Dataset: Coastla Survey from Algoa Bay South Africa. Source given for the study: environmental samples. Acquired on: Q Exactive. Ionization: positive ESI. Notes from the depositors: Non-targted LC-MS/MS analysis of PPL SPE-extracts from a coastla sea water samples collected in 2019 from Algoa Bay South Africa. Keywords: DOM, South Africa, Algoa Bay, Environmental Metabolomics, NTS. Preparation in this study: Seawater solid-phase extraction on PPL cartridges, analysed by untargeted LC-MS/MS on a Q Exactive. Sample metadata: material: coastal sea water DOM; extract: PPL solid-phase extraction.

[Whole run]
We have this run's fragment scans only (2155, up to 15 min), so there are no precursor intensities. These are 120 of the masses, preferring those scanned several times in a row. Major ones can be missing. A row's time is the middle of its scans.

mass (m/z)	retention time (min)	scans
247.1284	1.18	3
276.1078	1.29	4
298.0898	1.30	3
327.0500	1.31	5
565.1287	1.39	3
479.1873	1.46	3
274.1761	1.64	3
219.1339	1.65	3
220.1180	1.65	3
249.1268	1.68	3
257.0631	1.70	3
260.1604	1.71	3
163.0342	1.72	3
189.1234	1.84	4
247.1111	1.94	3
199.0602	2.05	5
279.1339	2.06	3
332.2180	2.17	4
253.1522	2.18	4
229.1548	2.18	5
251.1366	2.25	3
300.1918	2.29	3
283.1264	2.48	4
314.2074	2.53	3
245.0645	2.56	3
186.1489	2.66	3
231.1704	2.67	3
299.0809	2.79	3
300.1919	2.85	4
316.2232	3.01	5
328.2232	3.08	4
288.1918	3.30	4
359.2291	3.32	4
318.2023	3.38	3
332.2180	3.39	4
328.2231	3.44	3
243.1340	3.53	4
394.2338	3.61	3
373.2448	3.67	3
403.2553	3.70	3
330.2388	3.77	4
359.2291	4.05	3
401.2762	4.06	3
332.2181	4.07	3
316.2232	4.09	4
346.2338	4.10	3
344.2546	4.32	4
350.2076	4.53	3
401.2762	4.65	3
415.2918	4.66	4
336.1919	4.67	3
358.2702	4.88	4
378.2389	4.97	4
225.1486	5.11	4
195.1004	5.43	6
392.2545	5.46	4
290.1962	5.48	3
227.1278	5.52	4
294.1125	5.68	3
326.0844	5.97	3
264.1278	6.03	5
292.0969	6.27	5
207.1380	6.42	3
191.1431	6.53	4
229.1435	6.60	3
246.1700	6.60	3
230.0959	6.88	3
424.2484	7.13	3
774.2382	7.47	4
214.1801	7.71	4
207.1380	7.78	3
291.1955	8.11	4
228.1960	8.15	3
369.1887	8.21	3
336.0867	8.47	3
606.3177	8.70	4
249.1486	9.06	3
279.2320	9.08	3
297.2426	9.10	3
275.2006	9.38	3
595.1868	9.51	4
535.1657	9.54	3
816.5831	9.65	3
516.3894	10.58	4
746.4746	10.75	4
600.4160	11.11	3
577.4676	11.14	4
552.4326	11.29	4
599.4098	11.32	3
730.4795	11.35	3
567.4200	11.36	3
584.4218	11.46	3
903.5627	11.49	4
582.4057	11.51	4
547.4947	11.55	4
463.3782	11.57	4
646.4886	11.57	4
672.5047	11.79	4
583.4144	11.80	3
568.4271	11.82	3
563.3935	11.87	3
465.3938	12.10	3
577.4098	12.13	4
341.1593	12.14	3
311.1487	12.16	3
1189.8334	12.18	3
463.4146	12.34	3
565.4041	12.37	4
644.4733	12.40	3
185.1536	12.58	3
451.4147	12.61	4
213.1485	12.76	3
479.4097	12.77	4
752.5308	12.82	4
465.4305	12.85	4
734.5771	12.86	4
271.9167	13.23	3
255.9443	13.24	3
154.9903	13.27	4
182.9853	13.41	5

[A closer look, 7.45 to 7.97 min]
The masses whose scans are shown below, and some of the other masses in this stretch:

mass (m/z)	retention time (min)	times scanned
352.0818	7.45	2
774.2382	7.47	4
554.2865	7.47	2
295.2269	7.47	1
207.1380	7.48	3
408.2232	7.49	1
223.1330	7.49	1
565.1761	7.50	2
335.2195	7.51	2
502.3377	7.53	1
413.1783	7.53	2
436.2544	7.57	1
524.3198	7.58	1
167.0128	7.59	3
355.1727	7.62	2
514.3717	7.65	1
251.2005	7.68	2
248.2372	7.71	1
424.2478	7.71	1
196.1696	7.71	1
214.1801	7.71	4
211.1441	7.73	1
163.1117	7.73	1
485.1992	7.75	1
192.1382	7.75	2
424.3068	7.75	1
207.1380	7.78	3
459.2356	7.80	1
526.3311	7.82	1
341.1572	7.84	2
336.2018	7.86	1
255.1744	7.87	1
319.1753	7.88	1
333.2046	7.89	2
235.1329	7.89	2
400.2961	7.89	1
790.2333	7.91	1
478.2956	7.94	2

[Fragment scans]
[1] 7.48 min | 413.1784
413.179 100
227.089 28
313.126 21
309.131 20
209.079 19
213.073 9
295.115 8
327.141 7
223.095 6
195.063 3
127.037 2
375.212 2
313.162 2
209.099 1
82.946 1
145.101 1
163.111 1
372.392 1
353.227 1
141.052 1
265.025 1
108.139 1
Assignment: C18H30NaO9+; most likely C18H30O9 as [M+Na]+. No structure assigned. (p = 0.97).
Peaks: 127.037 C4H8NaO3+; 195.063 C8H12NaO4+; 209.079 C9H14NaO4+; 213.073 C8H14NaO5+; 223.095 C10H16NaO4+; 227.089 C9H16NaO5+; 295.115 C13H20NaO6+; 309.131 C14H22NaO6+; 313.126 C13H22NaO7+; 327.141 C14H24NaO7+; 413.179 C18H30NaO9+ (precursor)

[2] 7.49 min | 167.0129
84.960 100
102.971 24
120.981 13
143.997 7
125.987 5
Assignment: Reads as inorganic or metal-containing ion. (p = 0.80)

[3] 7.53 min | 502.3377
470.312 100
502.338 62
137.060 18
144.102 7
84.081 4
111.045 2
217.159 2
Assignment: Neutral losses: CH4O to 470.312. Ranked ion formulas (unconfirmed): C26H48NO8+ 0.80. Assuming C26H48NO8+: peaks explained: 470.312 C25H44NO7+, 137.060 C8H9O2+. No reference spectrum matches.

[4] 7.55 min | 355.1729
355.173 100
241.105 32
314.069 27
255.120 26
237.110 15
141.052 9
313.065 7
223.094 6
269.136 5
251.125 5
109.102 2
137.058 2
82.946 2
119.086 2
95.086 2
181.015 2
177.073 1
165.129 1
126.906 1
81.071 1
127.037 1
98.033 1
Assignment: C16H28NaO7+; most likely C16H28O7 as [M+Na]+. No structure assigned. (p = 0.98).
Peaks: 81.071 C6H9+; 95.086 C7H11+; 109.102 C8H13+; 119.086 C9H11+; 137.058 C6H10NaO2+; 141.052 C5H10NaO3+; 165.129 C11H17O+; 223.094 C10H16NaO4+; 237.110 C11H18NaO4+; 241.105 C10H18NaO5+; 251.125 C12H20NaO4+; 255.120 C11H20NaO5+; 269.136 C12H22NaO5+; 355.173 C16H28NaO7+ (precursor)

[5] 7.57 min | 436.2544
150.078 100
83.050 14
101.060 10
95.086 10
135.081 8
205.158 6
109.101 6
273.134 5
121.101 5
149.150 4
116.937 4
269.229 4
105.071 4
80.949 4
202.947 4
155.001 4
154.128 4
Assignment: Composition C20H38NO9+; not identified further. A better scan would help confirm this. Much of the strong signal is not assigned to this ion.

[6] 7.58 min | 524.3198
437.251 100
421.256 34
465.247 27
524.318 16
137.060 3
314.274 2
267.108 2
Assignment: Neutral losses: C3H9N to 465.247. Ranked ion formulas (unconfirmed): C26H47NNaO8+ 0.52; C32H46NO3S+ 0.20. If right, neutral C26H47NO8, [M+Na]+. Assuming C26H47NNaO8+: peaks explained: 465.247 C23H38NaO8+, 437.251 C22H38NaO7+, 421.256 C22H38NaO6+. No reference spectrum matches.

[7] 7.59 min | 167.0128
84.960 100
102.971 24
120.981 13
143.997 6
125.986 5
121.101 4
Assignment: Reads as inorganic or metal-containing ion. (p = 0.80)

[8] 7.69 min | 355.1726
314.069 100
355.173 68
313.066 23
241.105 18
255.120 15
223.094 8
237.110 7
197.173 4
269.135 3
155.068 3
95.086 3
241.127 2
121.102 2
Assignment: C16H28NaO7+; most likely C16H28O7 as [M+Na]+. No structure assigned. Much of the strong signal is not assigned to this ion.

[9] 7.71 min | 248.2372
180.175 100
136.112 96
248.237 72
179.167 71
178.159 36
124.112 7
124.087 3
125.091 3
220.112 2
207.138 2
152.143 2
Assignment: Tentative composition C17H30N+. (p = 0.80).
Peaks: 124.112 C8H14N+; 136.112 C9H14N+; 178.159 C12H20N+; 180.175 C12H22N+; 248.237 C17H30N+ (precursor)

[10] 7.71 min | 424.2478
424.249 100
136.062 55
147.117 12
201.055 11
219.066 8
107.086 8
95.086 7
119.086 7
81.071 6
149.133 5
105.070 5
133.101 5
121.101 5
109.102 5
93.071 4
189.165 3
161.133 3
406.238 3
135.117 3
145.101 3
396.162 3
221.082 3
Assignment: Small ions: 161.133 C12H17+, 149.133 C11H17+, 147.117 C11H15+, 136.062 C5H6N5+, 135.117 C10H15+, 133.101 C10H13+, 121.101 C9H13+, 119.086 C9H11+, 109.102 C8H13+, 107.086 C8H11+, 105.070 C8H9+, 95.086 C7H11+, 93.071 C7H9+, 81.071 C6H9+. Possible markers: 136.062 (protonated adenine). No formula scored well. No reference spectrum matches.

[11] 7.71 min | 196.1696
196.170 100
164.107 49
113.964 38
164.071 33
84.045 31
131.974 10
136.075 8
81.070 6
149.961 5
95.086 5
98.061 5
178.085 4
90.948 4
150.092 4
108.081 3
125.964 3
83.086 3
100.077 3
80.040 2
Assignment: Tentative composition C12H22NO+.

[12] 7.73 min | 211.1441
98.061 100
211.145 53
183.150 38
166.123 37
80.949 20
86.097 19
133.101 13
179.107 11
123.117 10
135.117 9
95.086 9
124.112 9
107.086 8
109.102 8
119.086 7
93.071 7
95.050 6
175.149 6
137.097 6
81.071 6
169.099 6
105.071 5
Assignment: Tentative composition C11H19N2O2+. (p = 0.86). Class: Carboxylic acids and derivatives.
Peaks: 81.071 C6H9+; 86.097 C5H12N+; 93.071 C7H9+; 95.050 C6H7O+; 95.086 C7H11+; 98.061 C5H8NO+; 105.071 C8H9+; 107.086 C8H11+; 109.102 C8H13+; 119.086 C9H11+; 123.117 C9H15+; 124.112 C8H14N+; 133.101 C10H13+; 135.117 C10H15+; 137.097 C9H13O+; 166.123 C10H16NO+; 183.150 C10H19N2O+; 211.145 C11H19N2O2+ (precursor)
Chance of each structure for C11H18N2O2 [M+H]+: Cyclo(proline-leucine), CC(C)CC1NC(=O)C2CCCN2C1=O, p=10%; CC(C)CC1C(=O)NC2CCCC(=O)N21, p=5%; none of these, p=85%

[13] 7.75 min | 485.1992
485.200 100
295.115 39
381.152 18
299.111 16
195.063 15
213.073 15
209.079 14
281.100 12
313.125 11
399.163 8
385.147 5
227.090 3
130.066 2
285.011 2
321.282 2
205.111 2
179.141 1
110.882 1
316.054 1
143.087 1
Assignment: C21H34NaO11+; most likely C21H34O11 as [M+Na]+. No structure assigned. (p = 0.98).
Peaks: 195.063 C8H12NaO4+; 209.079 C9H14NaO4+; 213.073 C8H14NaO5+; 227.090 C9H16NaO5+; 281.100 C12H18NaO6+; 295.115 C13H20NaO6+; 299.111 C12H20NaO7+; 381.152 C17H26NaO8+; 385.147 C16H26NaO9+; 399.163 C17H28NaO9+; 485.200 C21H34NaO11+ (precursor)
Chance of each structure for C21H34O11 [M+Na]+: COC(=O)CC(C)OC(=O)CC(C)OC(=O)CC(C)OC(=O)CC(C)OC(=O)CC(C)O (in silico), p=23%; none of these, p=77%

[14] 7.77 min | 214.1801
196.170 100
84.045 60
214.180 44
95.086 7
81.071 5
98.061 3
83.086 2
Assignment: C12H24NO2+; most likely C12H23NO2 as [M+H]+. No structure assigned. (p = 0.86).
Peaks: 81.071 C6H9+; 84.045 C4H6NO+; 95.086 C7H11+; 196.170 C12H22NO+; 214.180 C12H24NO2+ (precursor)

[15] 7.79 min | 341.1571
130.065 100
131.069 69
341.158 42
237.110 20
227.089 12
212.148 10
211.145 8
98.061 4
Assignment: Composition C15H26NaO7+; not identified further. A better scan would help confirm this.

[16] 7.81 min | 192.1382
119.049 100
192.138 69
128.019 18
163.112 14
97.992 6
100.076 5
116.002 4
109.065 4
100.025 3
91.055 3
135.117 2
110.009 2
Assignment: Composition C12H18NO+; not identified further. (p = 1.00).
Peaks: 100.076 C5H10NO+; 119.049 C8H7O+; 163.112 C11H15O+; 192.138 C12H18NO+ (precursor)

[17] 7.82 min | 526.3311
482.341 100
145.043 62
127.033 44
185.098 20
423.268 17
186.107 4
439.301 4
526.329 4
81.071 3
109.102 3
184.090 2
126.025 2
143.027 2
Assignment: Neutral losses: CO2 to 482.341. Ranked ion formulas (unconfirmed): C27H48N3O5S+ 0.19. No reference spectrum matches.

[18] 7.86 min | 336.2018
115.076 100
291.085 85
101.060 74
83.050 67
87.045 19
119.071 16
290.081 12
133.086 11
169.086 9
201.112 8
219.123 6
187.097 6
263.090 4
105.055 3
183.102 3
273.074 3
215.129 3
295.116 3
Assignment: C15H30NO7+; most likely C15H26O7 as [M+NH4]+. No structure assigned. (p = 0.95).
Peaks: 83.050 C5H7O+; 87.045 C4H7O2+; 101.060 C5H9O2+; 115.076 C6H11O2+; 119.071 C5H11O3+; 133.086 C6H13O3+; 169.086 C9H13O3+; 187.097 C9H15O4+; 201.112 C10H17O4+; 219.123 C10H19O5+

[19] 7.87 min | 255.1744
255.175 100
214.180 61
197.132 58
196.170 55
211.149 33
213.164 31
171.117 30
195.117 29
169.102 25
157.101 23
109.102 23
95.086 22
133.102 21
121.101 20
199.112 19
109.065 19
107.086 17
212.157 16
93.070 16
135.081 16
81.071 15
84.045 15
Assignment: Composition C18H23O+; not identified further. (p = 1.00).
Peaks: 81.071 C6H9+; 93.070 C7H9+; 95.086 C7H11+; 107.086 C8H11+; 109.065 C7H9O+; 109.102 C8H13+; 121.101 C9H13+; 133.102 C10H13+; 135.081 C9H11O+; 157.101 C12H13+; 169.102 C13H13+; 171.117 C13H15+; 195.117 C15H15+; 197.132 C15H17+; 199.112 C14H15O+; 211.149 C16H19+; 212.157 C16H20+•; 213.164 C16H21+; 255.175 C18H23O+ (precursor)

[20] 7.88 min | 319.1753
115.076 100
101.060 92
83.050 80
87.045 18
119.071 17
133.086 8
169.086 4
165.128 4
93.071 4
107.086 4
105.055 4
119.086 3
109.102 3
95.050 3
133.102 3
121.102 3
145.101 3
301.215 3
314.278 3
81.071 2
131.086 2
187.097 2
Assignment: Appears at about the same time as scan 18, and the two masses fit one molecule, C15H26O7, as [M+NH4]+ there and [M+H]+ here. The ion is then C15H27O7+.
Peaks: 83.050 C5H7O+; 87.045 C4H7O2+; 101.060 C5H9O2+; 115.076 C6H11O2+; 119.071 C5H11O3+; 133.086 C6H13O3+; 169.086 C9H13O3+

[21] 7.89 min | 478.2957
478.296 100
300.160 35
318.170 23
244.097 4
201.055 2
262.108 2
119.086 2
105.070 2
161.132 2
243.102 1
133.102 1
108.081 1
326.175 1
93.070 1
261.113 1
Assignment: Composition C30H40NO4+; not identified further. (p = 0.93).
Peaks: 105.070 C8H9+; 119.086 C9H11+; 161.132 C12H17+; 201.055 C12H9O3+; 243.102 C15H15O3+; 244.097 C14H14NO3+; 262.108 C14H16NO4+; 300.160 C18H22NO3+; 318.170 C18H24NO4+; 478.296 C30H40NO4+ (precursor)

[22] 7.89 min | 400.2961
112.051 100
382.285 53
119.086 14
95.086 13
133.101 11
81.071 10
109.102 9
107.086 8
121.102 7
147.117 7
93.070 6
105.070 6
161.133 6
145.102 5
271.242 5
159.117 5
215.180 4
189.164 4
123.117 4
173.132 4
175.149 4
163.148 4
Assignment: C24H38N3O2+; most likely C24H37N3O2 as [M+H]+. No structure assigned. (p = 0.73). Class: Steroids and steroid derivatives.
Peaks: 81.071 C6H9+; 93.070 C7H9+; 95.086 C7H11+; 105.070 C8H9+; 107.086 C8H11+; 109.102 C8H13+; 112.051 C4H6N3O+; 119.086 C9H11+; 121.102 C9H13+; 123.117 C9H15+; 133.101 C10H13+; 145.102 C11H13+; 147.117 C11H15+; 159.117 C12H15+; 161.133 C12H17+; 189.164 C14H21+; 215.180 C16H23+; 271.242 C20H31+; 382.285 C24H36N3O+
Chance of each structure for C24H37N3O2 [M+H]+: CC1(O)CCC2(C)C(CCC3C2CCC2(C)C(C(=O)Cn4nccn4)CCC32)C1, p=15%; CC(C(=O)C1CCC2C3CCC4CC(C)(O)CCC4C3CCC12C)n1nccn1, p=14%; CC1(O)CCC2(C)C(CCC3C2CCC2(C)C(C(=O)Cn4ccnn4)CCC32)C1, p=5%; none of these, p=66%

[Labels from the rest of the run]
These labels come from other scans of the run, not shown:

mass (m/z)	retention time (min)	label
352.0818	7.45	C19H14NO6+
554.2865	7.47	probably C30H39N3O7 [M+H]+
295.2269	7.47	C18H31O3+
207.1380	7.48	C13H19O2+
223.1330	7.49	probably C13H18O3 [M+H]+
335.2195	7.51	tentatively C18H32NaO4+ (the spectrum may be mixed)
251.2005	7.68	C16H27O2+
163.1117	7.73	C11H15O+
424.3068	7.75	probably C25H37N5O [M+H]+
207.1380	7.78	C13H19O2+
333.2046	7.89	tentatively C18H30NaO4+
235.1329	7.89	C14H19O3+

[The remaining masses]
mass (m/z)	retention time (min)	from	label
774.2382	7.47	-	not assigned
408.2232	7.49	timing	probably [M+NH4]+ of the molecule that gives 413.1783 (C18H30O9)
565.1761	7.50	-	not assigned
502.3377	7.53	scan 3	not assigned
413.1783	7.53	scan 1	probably C18H30O9 [M+Na]+
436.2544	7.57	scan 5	probably C20H38NO9+ (the spectrum may be mixed)
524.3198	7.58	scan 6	not assigned
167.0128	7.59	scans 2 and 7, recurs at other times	probably an inorganic or metal-containing ion (perhaps background, or a peak's tail)
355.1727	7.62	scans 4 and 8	probably C16H28O7 [M+Na]+
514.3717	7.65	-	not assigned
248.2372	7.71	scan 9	tentatively C17H30N+
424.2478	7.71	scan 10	not assigned
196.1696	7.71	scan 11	tentatively C12H22NO+
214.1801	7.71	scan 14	probably C12H23NO2 [M+H]+
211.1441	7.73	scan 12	tentatively C11H19N2O2+
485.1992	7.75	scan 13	probably C21H34O11 [M+Na]+
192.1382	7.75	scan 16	C12H18NO+
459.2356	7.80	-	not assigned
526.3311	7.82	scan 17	not assigned
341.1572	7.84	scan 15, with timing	probably [M+Na]+ of the molecule that gives 319.1753 (C15H26O7)
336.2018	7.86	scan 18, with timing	probably [M+NH4]+ of the molecule that gives 319.1753 (C15H26O7)
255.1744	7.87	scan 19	C18H23O+
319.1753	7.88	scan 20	probably C15H26O7 [M+H]+
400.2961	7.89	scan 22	probably C24H37N3O2 [M+H]+
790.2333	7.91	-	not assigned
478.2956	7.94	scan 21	C30H40NO4+

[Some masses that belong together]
- At 7.53 min, 2 masses probably come from one molecule, C18H30O9: 413.1783 [M+Na]+ and 408.2232 [M+NH4]+.
- At 7.88 min, 3 masses probably come from one molecule, C15H26O7: 319.1753 [M+H]+, 341.1572 [M+Na]+ and 336.2018 [M+NH4]+.